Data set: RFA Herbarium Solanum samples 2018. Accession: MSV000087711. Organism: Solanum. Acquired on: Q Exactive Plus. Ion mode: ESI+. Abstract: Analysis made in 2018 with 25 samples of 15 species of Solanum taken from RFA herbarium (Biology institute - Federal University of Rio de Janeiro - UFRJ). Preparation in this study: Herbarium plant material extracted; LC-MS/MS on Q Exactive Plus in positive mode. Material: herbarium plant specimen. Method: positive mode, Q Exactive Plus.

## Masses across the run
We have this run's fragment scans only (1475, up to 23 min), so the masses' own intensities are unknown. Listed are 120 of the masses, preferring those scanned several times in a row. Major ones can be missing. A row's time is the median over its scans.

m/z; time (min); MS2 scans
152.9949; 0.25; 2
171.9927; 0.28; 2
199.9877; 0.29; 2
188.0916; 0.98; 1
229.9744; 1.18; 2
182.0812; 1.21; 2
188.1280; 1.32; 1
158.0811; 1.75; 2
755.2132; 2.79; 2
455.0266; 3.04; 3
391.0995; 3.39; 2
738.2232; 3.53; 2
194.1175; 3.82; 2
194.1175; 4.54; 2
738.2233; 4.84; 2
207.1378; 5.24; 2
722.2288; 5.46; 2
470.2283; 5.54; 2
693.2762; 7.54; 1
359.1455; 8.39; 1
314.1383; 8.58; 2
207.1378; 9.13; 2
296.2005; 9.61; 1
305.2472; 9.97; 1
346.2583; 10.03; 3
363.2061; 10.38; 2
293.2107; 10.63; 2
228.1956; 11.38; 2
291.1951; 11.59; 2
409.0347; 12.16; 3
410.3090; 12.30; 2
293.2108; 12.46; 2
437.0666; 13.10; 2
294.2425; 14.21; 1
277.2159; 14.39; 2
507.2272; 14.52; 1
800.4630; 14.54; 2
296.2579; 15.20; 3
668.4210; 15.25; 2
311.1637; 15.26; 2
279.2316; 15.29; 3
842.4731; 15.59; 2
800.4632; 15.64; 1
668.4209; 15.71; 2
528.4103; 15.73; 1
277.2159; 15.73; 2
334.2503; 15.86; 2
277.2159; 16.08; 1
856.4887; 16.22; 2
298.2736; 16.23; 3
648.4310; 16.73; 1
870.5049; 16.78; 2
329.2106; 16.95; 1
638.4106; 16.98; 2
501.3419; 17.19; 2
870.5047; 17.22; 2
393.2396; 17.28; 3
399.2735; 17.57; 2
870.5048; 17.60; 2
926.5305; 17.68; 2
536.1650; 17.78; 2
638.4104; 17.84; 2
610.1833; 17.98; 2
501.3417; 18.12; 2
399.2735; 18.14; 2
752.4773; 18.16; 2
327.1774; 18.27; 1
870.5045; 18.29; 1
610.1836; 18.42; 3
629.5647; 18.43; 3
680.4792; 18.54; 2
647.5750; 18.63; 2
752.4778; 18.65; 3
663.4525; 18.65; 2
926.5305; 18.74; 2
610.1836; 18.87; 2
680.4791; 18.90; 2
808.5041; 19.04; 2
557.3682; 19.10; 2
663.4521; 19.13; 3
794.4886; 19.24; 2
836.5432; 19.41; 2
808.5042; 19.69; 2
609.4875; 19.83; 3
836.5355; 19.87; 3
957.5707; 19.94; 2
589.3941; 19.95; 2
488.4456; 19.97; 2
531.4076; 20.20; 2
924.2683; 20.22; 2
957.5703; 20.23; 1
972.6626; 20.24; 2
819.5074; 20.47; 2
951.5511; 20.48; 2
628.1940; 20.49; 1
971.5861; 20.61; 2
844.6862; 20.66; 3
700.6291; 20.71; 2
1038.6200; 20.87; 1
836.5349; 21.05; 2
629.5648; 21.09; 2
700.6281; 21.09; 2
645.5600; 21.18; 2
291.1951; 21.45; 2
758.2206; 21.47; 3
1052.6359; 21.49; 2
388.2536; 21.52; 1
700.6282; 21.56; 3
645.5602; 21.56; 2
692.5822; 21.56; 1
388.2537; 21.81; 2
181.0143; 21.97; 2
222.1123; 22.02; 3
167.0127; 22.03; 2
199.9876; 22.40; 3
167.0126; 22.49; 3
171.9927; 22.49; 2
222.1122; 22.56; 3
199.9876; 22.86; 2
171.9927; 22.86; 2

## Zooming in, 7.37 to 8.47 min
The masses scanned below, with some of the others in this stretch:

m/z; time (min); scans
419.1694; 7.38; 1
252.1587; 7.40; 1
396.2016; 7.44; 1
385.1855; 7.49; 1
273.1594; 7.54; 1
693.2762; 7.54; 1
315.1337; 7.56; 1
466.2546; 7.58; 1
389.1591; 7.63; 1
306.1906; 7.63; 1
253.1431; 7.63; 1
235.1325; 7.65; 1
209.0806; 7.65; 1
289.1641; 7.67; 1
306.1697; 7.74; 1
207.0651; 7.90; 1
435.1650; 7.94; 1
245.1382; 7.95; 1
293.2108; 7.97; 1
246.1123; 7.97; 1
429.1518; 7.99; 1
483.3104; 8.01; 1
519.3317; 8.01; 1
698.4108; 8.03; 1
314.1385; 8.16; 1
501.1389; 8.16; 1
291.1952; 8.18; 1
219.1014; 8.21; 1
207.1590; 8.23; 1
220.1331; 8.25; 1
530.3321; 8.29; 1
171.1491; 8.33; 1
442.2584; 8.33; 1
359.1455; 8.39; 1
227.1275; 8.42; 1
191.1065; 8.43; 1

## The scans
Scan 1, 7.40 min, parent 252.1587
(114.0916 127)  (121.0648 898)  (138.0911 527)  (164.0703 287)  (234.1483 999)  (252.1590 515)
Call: Level 3: related to the [M+H]+ ion of 3-hydroxynonanoyl tyramine, CCCCCCC(O)CC(=O)NCCc1ccc(O)cc1, with -C3H6 (-42.0470 Da). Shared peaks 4, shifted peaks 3. Ion C14H22NO3+, neutral C14H21NO3. Likely change: C3H6 fewer (shorter chain).
Peak assignments:
- 114.0916 C6H12NO+
- 121.0648 C8H9O+
- 138.0911 C8H12NO+
- 164.0703 C9H10NO2+
- 234.1483 C14H20NO2+
- 252.1590 precursor

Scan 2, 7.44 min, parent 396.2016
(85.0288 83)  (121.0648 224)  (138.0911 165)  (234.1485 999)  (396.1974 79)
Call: Ion formula probably C20H30NO7+.
Peak assignments:
- 85.0288 C4H5O2+
- 121.0648 C8H9O+
- 138.0911 C8H12NO+
- 234.1485 C14H20NO2+
- 396.1974 precursor

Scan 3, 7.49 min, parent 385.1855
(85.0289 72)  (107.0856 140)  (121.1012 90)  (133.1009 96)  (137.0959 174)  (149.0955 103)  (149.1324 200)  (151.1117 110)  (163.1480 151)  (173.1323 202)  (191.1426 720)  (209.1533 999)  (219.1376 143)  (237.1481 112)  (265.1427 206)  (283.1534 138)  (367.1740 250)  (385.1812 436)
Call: Ion C19H29O8+, likely [M+H]+ of C19H28O8; structure open.
Peak assignments:
- 85.0289 C4H5O2+
- 107.0856 C8H11+
- 121.1012 C9H13+
- 133.1009 C10H13+
- 137.0959 C9H13O+
- 149.0955 C10H13O+
- 149.1324 C11H17+
- 151.1117 C10H15O+
- 163.1480 C12H19+
- 173.1323 C13H17+
- 191.1426 C13H19O+
- 209.1533 C13H21O2+
- 219.1376 C14H19O2+
- 237.1481 C14H21O3+
- 265.1427 C15H21O4+
- 283.1534 C15H23O5+
- 367.1740 C19H27O7+
- 385.1812 precursor

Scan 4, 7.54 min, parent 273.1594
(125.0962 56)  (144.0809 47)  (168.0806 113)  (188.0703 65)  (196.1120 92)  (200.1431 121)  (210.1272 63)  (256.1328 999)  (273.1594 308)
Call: Ion C16H21N2O2+, likely [M+H]+ of C16H20N2O2; structure open.
Peak assignments:
- 125.0962 C8H13O+
- 144.0809 C10H10N+
- 168.0806 C12H10N+
- 188.0703 C11H10NO2+
- 196.1120 C14H14N+
- 200.1431 C14H18N+
- 210.1272 C15H16N+
- 256.1328 C16H18NO2+
- 273.1594 precursor
Ranked candidates for C16H20N2O2 [M+H]+:
- CCCCC1NC(C(=O)O)Cc2c1[nH]c1ccccc21 46%
- CC(C)CC1NC(C(=O)O)Cc2c1[nH]c1ccccc21 16%
- other 38%

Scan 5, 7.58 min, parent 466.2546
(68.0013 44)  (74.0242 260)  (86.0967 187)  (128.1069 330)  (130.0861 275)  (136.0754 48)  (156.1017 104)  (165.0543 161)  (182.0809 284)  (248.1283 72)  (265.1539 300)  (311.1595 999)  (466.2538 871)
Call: Ion formula probably C23H36N3O7+.
Peak assignments:
- 74.0242 C2H4NO2+
- 86.0967 C5H12N+
- 128.1069 C7H14NO+
- 130.0861 C6H12NO2+
- 136.0754 C8H10NO+
- 156.1017 C8H14NO2+
- 165.0543 C9H9O3+
- 182.0809 C9H12NO3+
- 248.1283 C14H18NO3+
- 265.1539 C14H21N2O3+
- 311.1595 C15H23N2O5+
- 466.2538 precursor

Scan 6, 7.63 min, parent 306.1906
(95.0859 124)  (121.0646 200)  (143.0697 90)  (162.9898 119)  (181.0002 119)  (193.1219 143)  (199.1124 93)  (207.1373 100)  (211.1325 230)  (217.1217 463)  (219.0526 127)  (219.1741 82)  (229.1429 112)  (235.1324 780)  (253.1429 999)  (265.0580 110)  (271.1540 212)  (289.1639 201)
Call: Ion formula C14H28NO6+; adduct and structure open.
Peak assignments:
- 95.0859 C7H11+
- 121.0646 C8H9O+
- 143.0697 C7H11O3+
- 193.1219 C12H17O2+
- 207.1373 C13H19O2+
- 211.1325 C12H19O3+
- 217.1217 C14H17O2+
- 229.1429 C12H21O4+
- 235.1324 C14H19O3+
- 253.1429 C14H21O4+
- 271.1540 C14H23O5+
- 289.1639 C14H25O6+

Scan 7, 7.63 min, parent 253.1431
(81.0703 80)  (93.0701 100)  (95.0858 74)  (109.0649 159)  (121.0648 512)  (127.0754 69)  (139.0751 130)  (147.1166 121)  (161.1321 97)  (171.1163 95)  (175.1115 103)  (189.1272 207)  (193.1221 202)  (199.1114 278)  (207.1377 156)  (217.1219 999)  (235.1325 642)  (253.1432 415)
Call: Ion formula C14H21O4+; adduct and structure open.
Peak assignments:
- 81.0703 C6H9+
- 93.0701 C7H9+
- 95.0858 C7H11+
- 109.0649 C7H9O+
- 121.0648 C8H9O+
- 127.0754 C7H11O2+
- 139.0751 C8H11O2+
- 147.1166 C11H15+
- 161.1321 C12H17+
- 171.1163 C13H15+
- 175.1115 C12H15O+
- 189.1272 C13H17O+
- 193.1221 C12H17O2+
- 199.1114 C14H15O+
- 207.1377 C13H19O2+
- 217.1219 C14H17O2+
- 235.1325 C14H19O3+
- 253.1432 precursor

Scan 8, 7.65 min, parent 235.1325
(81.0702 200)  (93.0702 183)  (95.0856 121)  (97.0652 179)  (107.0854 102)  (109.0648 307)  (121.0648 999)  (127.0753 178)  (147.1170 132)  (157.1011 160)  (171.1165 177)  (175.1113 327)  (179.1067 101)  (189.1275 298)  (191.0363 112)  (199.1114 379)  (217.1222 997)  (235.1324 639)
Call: Ion formula C14H19O3+; adduct and structure open.
Peak assignments:
- 81.0702 C6H9+
- 93.0702 C7H9+
- 95.0856 C7H11+
- 97.0652 C6H9O+
- 107.0854 C8H11+
- 109.0648 C7H9O+
- 121.0648 C8H9O+
- 127.0753 C7H11O2+
- 147.1170 C11H15+
- 157.1011 C12H13+
- 171.1165 C13H15+
- 175.1113 C12H15O+
- 179.1067 C11H15O2+
- 189.1275 C13H17O+
- 199.1114 C14H15O+
- 217.1222 C14H17O2+
- 235.1324 precursor

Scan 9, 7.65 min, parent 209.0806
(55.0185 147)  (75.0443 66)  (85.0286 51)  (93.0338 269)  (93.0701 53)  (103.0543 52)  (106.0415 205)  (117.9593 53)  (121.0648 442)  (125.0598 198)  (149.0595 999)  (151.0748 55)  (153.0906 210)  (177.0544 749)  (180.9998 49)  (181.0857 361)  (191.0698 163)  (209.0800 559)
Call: Ion formula C11H13O4+; adduct and structure open.
Peak assignments:
- 55.0185 C3H3O+
- 75.0443 C3H7O2+
- 85.0286 C4H5O2+
- 93.0338 C6H5O+
- 93.0701 C7H9+
- 103.0543 C8H7+
- 106.0415 C7H6O+•
- 121.0648 C8H9O+
- 125.0598 C7H9O2+
- 149.0595 C9H9O2+
- 151.0748 C9H11O2+
- 153.0906 C9H13O2+
- 177.0544 C10H9O3+
- 181.0857 C10H13O3+
- 191.0698 C11H11O3+
- 209.0800 precursor

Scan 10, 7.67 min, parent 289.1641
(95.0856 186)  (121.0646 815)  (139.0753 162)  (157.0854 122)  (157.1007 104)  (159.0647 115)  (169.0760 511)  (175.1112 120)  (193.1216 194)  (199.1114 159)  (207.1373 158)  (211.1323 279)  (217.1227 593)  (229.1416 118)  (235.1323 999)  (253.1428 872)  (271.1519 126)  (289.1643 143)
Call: Ion formula C14H25O6+; adduct and structure open.
Peak assignments:
- 95.0856 C7H11+
- 121.0646 C8H9O+
- 139.0753 C8H11O2+
- 157.0854 C8H13O3+
- 157.1007 C12H13+
- 159.0647 C7H11O4+
- 175.1112 C12H15O+
- 193.1216 C12H17O2+
- 199.1114 C14H15O+
- 207.1373 C13H19O2+
- 211.1323 C12H19O3+
- 217.1227 C14H17O2+
- 235.1323 C14H19O3+
- 253.1428 C14H21O4+
- 289.1643 precursor

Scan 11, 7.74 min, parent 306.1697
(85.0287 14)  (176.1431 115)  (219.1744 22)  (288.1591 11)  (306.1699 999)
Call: Ion C17H24NO4+, likely [M+H]+ of C17H23NO4; structure open.
Peak assignments:
- 85.0287 C4H5O2+
- 176.1431 C12H18N+
- 219.1744 C15H23O+
- 288.1591 C17H22NO3+
- 306.1699 precursor
Ranked candidates for C17H23NO4 [M+H]+:
- CCC(C)(C(=O)O)N(C(=O)CC(C)=O)c1c(C)cccc1C 12%
- other 88%

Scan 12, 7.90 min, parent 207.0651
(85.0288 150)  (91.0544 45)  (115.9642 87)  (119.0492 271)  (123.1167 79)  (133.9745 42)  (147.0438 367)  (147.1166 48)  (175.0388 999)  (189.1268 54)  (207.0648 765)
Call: Ion formula C11H11O4+; adduct and structure open. Likely class: Cinnamic acids and derivatives.
Peak assignments:
- 85.0288 C4H5O2+
- 91.0544 C7H7+
- 119.0492 C8H7O+
- 147.0438 C9H7O2+
- 175.0388 C10H7O3+
- 207.0648 precursor

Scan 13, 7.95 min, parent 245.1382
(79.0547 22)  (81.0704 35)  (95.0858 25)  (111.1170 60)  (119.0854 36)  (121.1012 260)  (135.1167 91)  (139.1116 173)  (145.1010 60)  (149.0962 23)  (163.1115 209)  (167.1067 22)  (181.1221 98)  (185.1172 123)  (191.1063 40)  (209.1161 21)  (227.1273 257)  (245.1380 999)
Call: Ion C12H21O5+, likely [M+H]+ of C12H20O5; structure open.
Peak assignments:
- 79.0547 C6H7+
- 81.0704 C6H9+
- 95.0858 C7H11+
- 111.1170 C8H15+
- 119.0854 C9H11+
- 121.1012 C9H13+
- 135.1167 C10H15+
- 139.1116 C9H15O+
- 145.1010 C11H13+
- 149.0962 C10H13O+
- 163.1115 C11H15O+
- 167.1067 C10H15O2+
- 181.1221 C11H17O2+
- 185.1172 C10H17O3+
- 191.1063 C12H15O2+
- 209.1161 C12H17O3+
- 227.1273 C12H19O4+
- 245.1380 precursor
Ranked candidates for C12H20O5 [M+H]+:
- Pandangolide 1a, CC1CCCCCC(O)C(=O)C(O)CC(=O)O1 9%
- 6-[5-(carboxymethyl)oxolan-2-yl]hexanoic acid, O=C(O)CCCCCC1CCC(CC(=O)O)O1 5%
- O=C(O)CCCCCCCC1OC(=O)CC1O 3%
- other 83%

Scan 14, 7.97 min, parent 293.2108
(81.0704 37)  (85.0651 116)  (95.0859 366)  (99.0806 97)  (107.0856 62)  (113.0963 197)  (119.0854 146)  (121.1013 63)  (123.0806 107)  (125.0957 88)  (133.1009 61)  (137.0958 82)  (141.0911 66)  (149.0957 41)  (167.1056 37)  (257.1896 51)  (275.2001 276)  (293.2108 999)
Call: Ion formula C18H29O3+; adduct and structure open.
Peak assignments:
- 81.0704 C6H9+
- 85.0651 C5H9O+
- 95.0859 C7H11+
- 99.0806 C6H11O+
- 107.0856 C8H11+
- 113.0963 C7H13O+
- 119.0854 C9H11+
- 121.1013 C9H13+
- 123.0806 C8H11O+
- 125.0957 C8H13O+
- 133.1009 C10H13+
- 137.0958 C9H13O+
- 141.0911 C8H13O2+
- 149.0957 C10H13O+
- 167.1056 C10H15O2+
- 257.1896 C18H25O+
- 275.2001 C18H27O2+
- 293.2108 precursor

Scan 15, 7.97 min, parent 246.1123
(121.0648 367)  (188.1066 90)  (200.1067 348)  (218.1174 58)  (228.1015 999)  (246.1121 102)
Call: Ion formula C14H16NO3+; adduct and structure open.
Peak assignments:
- 121.0648 C8H9O+
- 188.1066 C12H14NO+
- 200.1067 C13H14NO+
- 218.1174 C13H16NO2+
- 228.1015 C14H14NO2+
- 246.1121 precursor

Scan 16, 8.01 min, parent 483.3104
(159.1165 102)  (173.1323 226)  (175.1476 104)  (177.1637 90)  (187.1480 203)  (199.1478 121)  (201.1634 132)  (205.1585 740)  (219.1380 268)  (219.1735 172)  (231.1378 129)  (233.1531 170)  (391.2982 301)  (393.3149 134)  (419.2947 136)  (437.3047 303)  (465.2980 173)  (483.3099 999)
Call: Ion formula C30H43O5+; adduct and structure open. Likely class: Prenol lipids.
Peak assignments:
- 159.1165 C12H15+
- 173.1323 C13H17+
- 175.1476 C13H19+
- 177.1637 C13H21+
- 187.1480 C14H19+
- 199.1478 C15H19+
- 201.1634 C15H21+
- 205.1585 C14H21O+
- 219.1380 C14H19O2+
- 219.1735 C15H23O+
- 231.1378 C15H19O2+
- 233.1531 C15H21O2+
- 391.2982 C28H39O+
- 393.3149 C28H41O+
- 419.2947 C29H39O2+
- 437.3047 C29H41O3+
- 483.3099 precursor

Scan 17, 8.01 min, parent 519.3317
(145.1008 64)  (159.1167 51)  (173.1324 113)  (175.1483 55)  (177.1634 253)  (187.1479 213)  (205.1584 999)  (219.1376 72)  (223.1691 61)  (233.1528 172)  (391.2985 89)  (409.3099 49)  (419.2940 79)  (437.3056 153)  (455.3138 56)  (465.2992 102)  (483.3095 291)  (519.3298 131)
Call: Ion C30H47O7+, likely [M+H]+ of C30H46O7; structure open.
Peak assignments:
- 145.1008 C11H13+
- 159.1167 C12H15+
- 173.1324 C13H17+
- 175.1483 C13H19+
- 177.1634 C13H21+
- 187.1479 C14H19+
- 205.1584 C14H21O+
- 219.1376 C14H19O2+
- 223.1691 C14H23O2+
- 233.1528 C15H21O2+
- 391.2985 C28H39O+
- 409.3099 C28H41O2+
- 419.2940 C29H39O2+
- 437.3056 C29H41O3+
- 455.3138 C29H43O4+
- 465.2992 C30H41O4+
- 483.3095 C30H43O5+
- 519.3298 precursor

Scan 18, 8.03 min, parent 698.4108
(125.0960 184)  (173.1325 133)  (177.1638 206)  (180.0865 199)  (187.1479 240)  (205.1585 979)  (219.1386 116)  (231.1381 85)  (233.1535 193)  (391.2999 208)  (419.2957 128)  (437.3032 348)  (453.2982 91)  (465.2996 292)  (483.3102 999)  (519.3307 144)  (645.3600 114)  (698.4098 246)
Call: Ion formula C36H60NO12+; adduct and structure open. Likely class: Prenol lipids.
Peak assignments:
- 125.0960 C8H13O+
- 173.1325 C13H17+
- 177.1638 C13H21+
- 180.0865 C6H14NO5+
- 187.1479 C14H19+
- 205.1585 C14H21O+
- 219.1386 C14H19O2+
- 231.1381 C15H19O2+
- 233.1535 C15H21O2+
- 519.3307 C30H47O7+
- 698.4098 precursor

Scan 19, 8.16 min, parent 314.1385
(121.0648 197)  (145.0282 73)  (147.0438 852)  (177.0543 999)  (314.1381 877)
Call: Ion formula C18H20NO4+; adduct and structure open.
Peak assignments:
- 121.0648 C8H9O+
- 145.0282 C9H5O2+
- 147.0438 C9H7O2+
- 177.0543 C10H9O3+
- 314.1381 precursor

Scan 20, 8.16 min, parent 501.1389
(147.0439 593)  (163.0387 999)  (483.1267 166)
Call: Ion formula C25H25O11+; adduct and structure open.
Peak assignments:
- 147.0439 C9H7O2+
- 163.0387 C9H7O3+
Ranked candidates for C25H24O11 [M+H]+:
- O=C(C=Cc1ccc(O)c(O)c1)OC1CC(O)(C(=O)O)CC(O)C1OC(=O)C=Cc1ccc(O)cc1 17%
- other 83%

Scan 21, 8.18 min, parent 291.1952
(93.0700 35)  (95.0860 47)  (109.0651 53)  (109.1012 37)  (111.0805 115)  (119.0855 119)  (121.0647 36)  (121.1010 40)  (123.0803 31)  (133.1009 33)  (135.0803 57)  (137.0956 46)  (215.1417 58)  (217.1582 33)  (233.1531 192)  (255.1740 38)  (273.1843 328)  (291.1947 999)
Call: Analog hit: Dihydroartemisinin | CC1CCC2C(C)C(O)OC3OC4(C)CCC1C32OO4 | [M+H-2H2O]+ | delta +42.0470 | +C3H6. (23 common, 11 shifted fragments) That gives C18H27O3+. The scaffold is a hypothesis.
Peak assignments:
- 93.0700 C7H9+
- 95.0860 C7H11+
- 109.0651 C7H9O+
- 109.1012 C8H13+
- 119.0855 C9H11+
- 121.0647 C8H9O+
- 121.1010 C9H13+
- 123.0803 C8H11O+
- 133.1009 C10H13+
- 135.0803 C9H11O+
- 137.0956 C9H13O+
- 217.1582 C15H21O+
- 233.1531 C15H21O2+
- 255.1740 C18H23O+
- 273.1843 C18H25O2+
- 291.1947 precursor

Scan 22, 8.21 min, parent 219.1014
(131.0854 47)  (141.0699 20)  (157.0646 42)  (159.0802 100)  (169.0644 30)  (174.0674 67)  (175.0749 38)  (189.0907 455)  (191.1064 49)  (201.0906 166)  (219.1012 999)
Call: Ion formula C13H15O3+; adduct and structure open.
Peak assignments:
- 131.0854 C10H11+
- 141.0699 C11H9+
- 157.0646 C11H9O+
- 159.0802 C11H11O+
- 169.0644 C12H9O+
- 174.0674 C11H10O2+•
- 175.0749 C11H11O2+
- 189.0907 C12H13O2+
- 191.1064 C12H15O2+
- 201.0906 C13H13O2+
- 219.1012 precursor

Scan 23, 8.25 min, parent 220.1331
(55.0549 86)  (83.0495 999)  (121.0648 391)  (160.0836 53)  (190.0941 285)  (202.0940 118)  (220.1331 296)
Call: Ion formula C13H18NO2+; adduct and structure open. Likely class: Phenols.
Peak assignments:
- 55.0549 C4H7+
- 83.0495 C5H7O+
- 121.0648 C8H9O+
- 220.1331 precursor

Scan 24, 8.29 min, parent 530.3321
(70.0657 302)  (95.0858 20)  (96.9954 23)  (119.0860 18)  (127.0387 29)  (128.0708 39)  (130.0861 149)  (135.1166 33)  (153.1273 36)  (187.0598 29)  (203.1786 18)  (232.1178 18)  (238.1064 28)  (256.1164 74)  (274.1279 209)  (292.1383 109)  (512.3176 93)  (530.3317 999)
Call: Ion formula probably C27H48NO9+.
Peak assignments:
- 70.0657 C4H8N+
- 95.0858 C7H11+
- 119.0860 C9H11+
- 127.0387 C6H7O3+
- 128.0708 C6H10NO2+
- 130.0861 C6H12NO2+
- 135.1166 C10H15+
- 153.1273 C10H17O+
- 187.0598 C8H11O5+
- 203.1786 C15H23+
- 232.1178 C10H18NO5+
- 238.1064 C12H16NO4+
- 274.1279 C12H20NO6+
- 292.1383 C12H22NO7+
- 530.3317 precursor

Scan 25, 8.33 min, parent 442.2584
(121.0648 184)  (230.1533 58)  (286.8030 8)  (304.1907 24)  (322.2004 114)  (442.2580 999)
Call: Ion formula probably C26H36NO5+.
Peak assignments:
- 121.0648 C8H9O+
- 230.1533 C15H20NO+
- 304.1907 C18H26NO3+
- 322.2004 C18H28NO4+
- 442.2580 precursor
Ranked candidates for C26H35NO5 [M+H]+:
- COc1ccc(CN(C(=O)CCC2(C(C)C)CCOC(C)(C)C2)C(=O)c2ccco2)cc1 22%
- other 78%

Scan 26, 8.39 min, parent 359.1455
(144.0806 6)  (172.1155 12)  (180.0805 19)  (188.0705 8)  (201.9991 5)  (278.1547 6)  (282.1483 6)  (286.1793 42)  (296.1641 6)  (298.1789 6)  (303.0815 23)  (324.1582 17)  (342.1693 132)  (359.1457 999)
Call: Ion formula probably C18H24NaO6+. Another ion of the same compound would help confirm this.

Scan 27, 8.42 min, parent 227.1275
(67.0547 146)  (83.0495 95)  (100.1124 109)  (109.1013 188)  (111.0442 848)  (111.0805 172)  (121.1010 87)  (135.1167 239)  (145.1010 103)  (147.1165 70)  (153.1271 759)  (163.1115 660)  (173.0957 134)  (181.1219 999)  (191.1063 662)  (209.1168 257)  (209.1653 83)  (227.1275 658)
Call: Ion C12H19O4+, likely [M+H]+ of C12H18O4; structure open.
Peak assignments:
- 67.0547 C5H7+
- 83.0495 C5H7O+
- 109.1013 C8H13+
- 111.0442 C6H7O2+
- 111.0805 C7H11O+
- 121.1010 C9H13+
- 135.1167 C10H15+
- 145.1010 C11H13+
- 147.1165 C11H15+
- 153.1271 C10H17O+
- 163.1115 C11H15O+
- 173.0957 C12H13O+
- 181.1219 C11H17O2+
- 191.1063 C12H15O2+
- 209.1168 C12H17O3+
- 227.1275 precursor

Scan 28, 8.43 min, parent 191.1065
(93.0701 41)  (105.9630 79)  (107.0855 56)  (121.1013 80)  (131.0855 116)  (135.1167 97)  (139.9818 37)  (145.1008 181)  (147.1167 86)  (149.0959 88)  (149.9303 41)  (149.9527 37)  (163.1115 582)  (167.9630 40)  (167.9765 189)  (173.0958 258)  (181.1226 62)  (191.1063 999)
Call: Elutes with scan 27, and together they fit one molecule, C12H18O4, as [M+H]+ there and [M+H-2H2O]+ here. The ion is then C12H15O2+.
Peak assignments:
- 93.0701 C7H9+
- 107.0855 C8H11+
- 121.1013 C9H13+
- 131.0855 C10H11+
- 135.1167 C10H15+
- 145.1008 C11H13+
- 147.1167 C11H15+
- 149.0959 C10H13O+
- 163.1115 C11H15O+
- 173.0958 C12H13O+
- 191.1063 precursor

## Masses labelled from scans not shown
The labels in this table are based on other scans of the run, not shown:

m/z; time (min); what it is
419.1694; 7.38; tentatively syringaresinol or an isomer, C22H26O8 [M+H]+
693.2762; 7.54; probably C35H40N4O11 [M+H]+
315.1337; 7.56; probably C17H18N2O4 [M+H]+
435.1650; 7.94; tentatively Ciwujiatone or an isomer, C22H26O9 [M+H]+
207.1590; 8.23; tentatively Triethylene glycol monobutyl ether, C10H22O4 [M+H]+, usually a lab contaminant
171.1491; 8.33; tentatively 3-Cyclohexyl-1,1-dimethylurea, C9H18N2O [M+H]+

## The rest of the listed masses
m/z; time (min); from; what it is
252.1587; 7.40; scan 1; probably C14H21NO3 [M+H]+
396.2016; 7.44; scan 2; tentatively C20H30NO7+
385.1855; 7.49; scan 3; probably C19H28O8 [M+H]+
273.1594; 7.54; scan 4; probably C16H20N2O2 [M+H]+
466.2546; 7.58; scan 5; tentatively C23H36N3O7+
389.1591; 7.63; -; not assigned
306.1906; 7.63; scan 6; C14H28NO6+
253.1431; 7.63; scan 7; C14H21O4+
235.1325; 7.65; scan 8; C14H19O3+
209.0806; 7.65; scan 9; C11H13O4+
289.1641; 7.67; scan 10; C14H25O6+
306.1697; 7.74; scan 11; probably C17H23NO4 [M+H]+
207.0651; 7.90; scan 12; C11H11O4+
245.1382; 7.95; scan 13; probably C12H20O5 [M+H]+
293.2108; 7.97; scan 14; C18H29O3+
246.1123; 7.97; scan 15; C14H16NO3+
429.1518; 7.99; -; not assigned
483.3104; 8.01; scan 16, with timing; probably [M+H-2H2O]+ of the molecule that gives 519.3317 (C30H46O7)
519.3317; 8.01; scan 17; probably C30H46O7 [M+H]+
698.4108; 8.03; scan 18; C36H60NO12+
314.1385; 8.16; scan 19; C18H20NO4+
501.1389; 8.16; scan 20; C25H25O11+
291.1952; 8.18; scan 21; C18H27O3+
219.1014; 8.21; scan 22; C13H15O3+
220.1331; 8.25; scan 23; C13H18NO2+
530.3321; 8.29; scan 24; tentatively C27H48NO9+
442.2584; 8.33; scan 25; tentatively C26H36NO5+
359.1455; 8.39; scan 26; tentatively C18H24NaO6+
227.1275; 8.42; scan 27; probably C12H18O4 [M+H]+
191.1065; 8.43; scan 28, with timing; probably [M+H-2H2O]+ of the molecule that gives 227.1275 (C12H18O4)

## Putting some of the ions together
- At 8.01 min, 2 masses probably come from one molecule, C30H46O7: 519.3317 [M+H]+ and 483.3104 [M+H-2H2O]+.
- At 8.42 min, 2 masses probably come from one molecule, C12H18O4: 227.1275 [M+H]+ and 191.1065 [M+H-2H2O]+.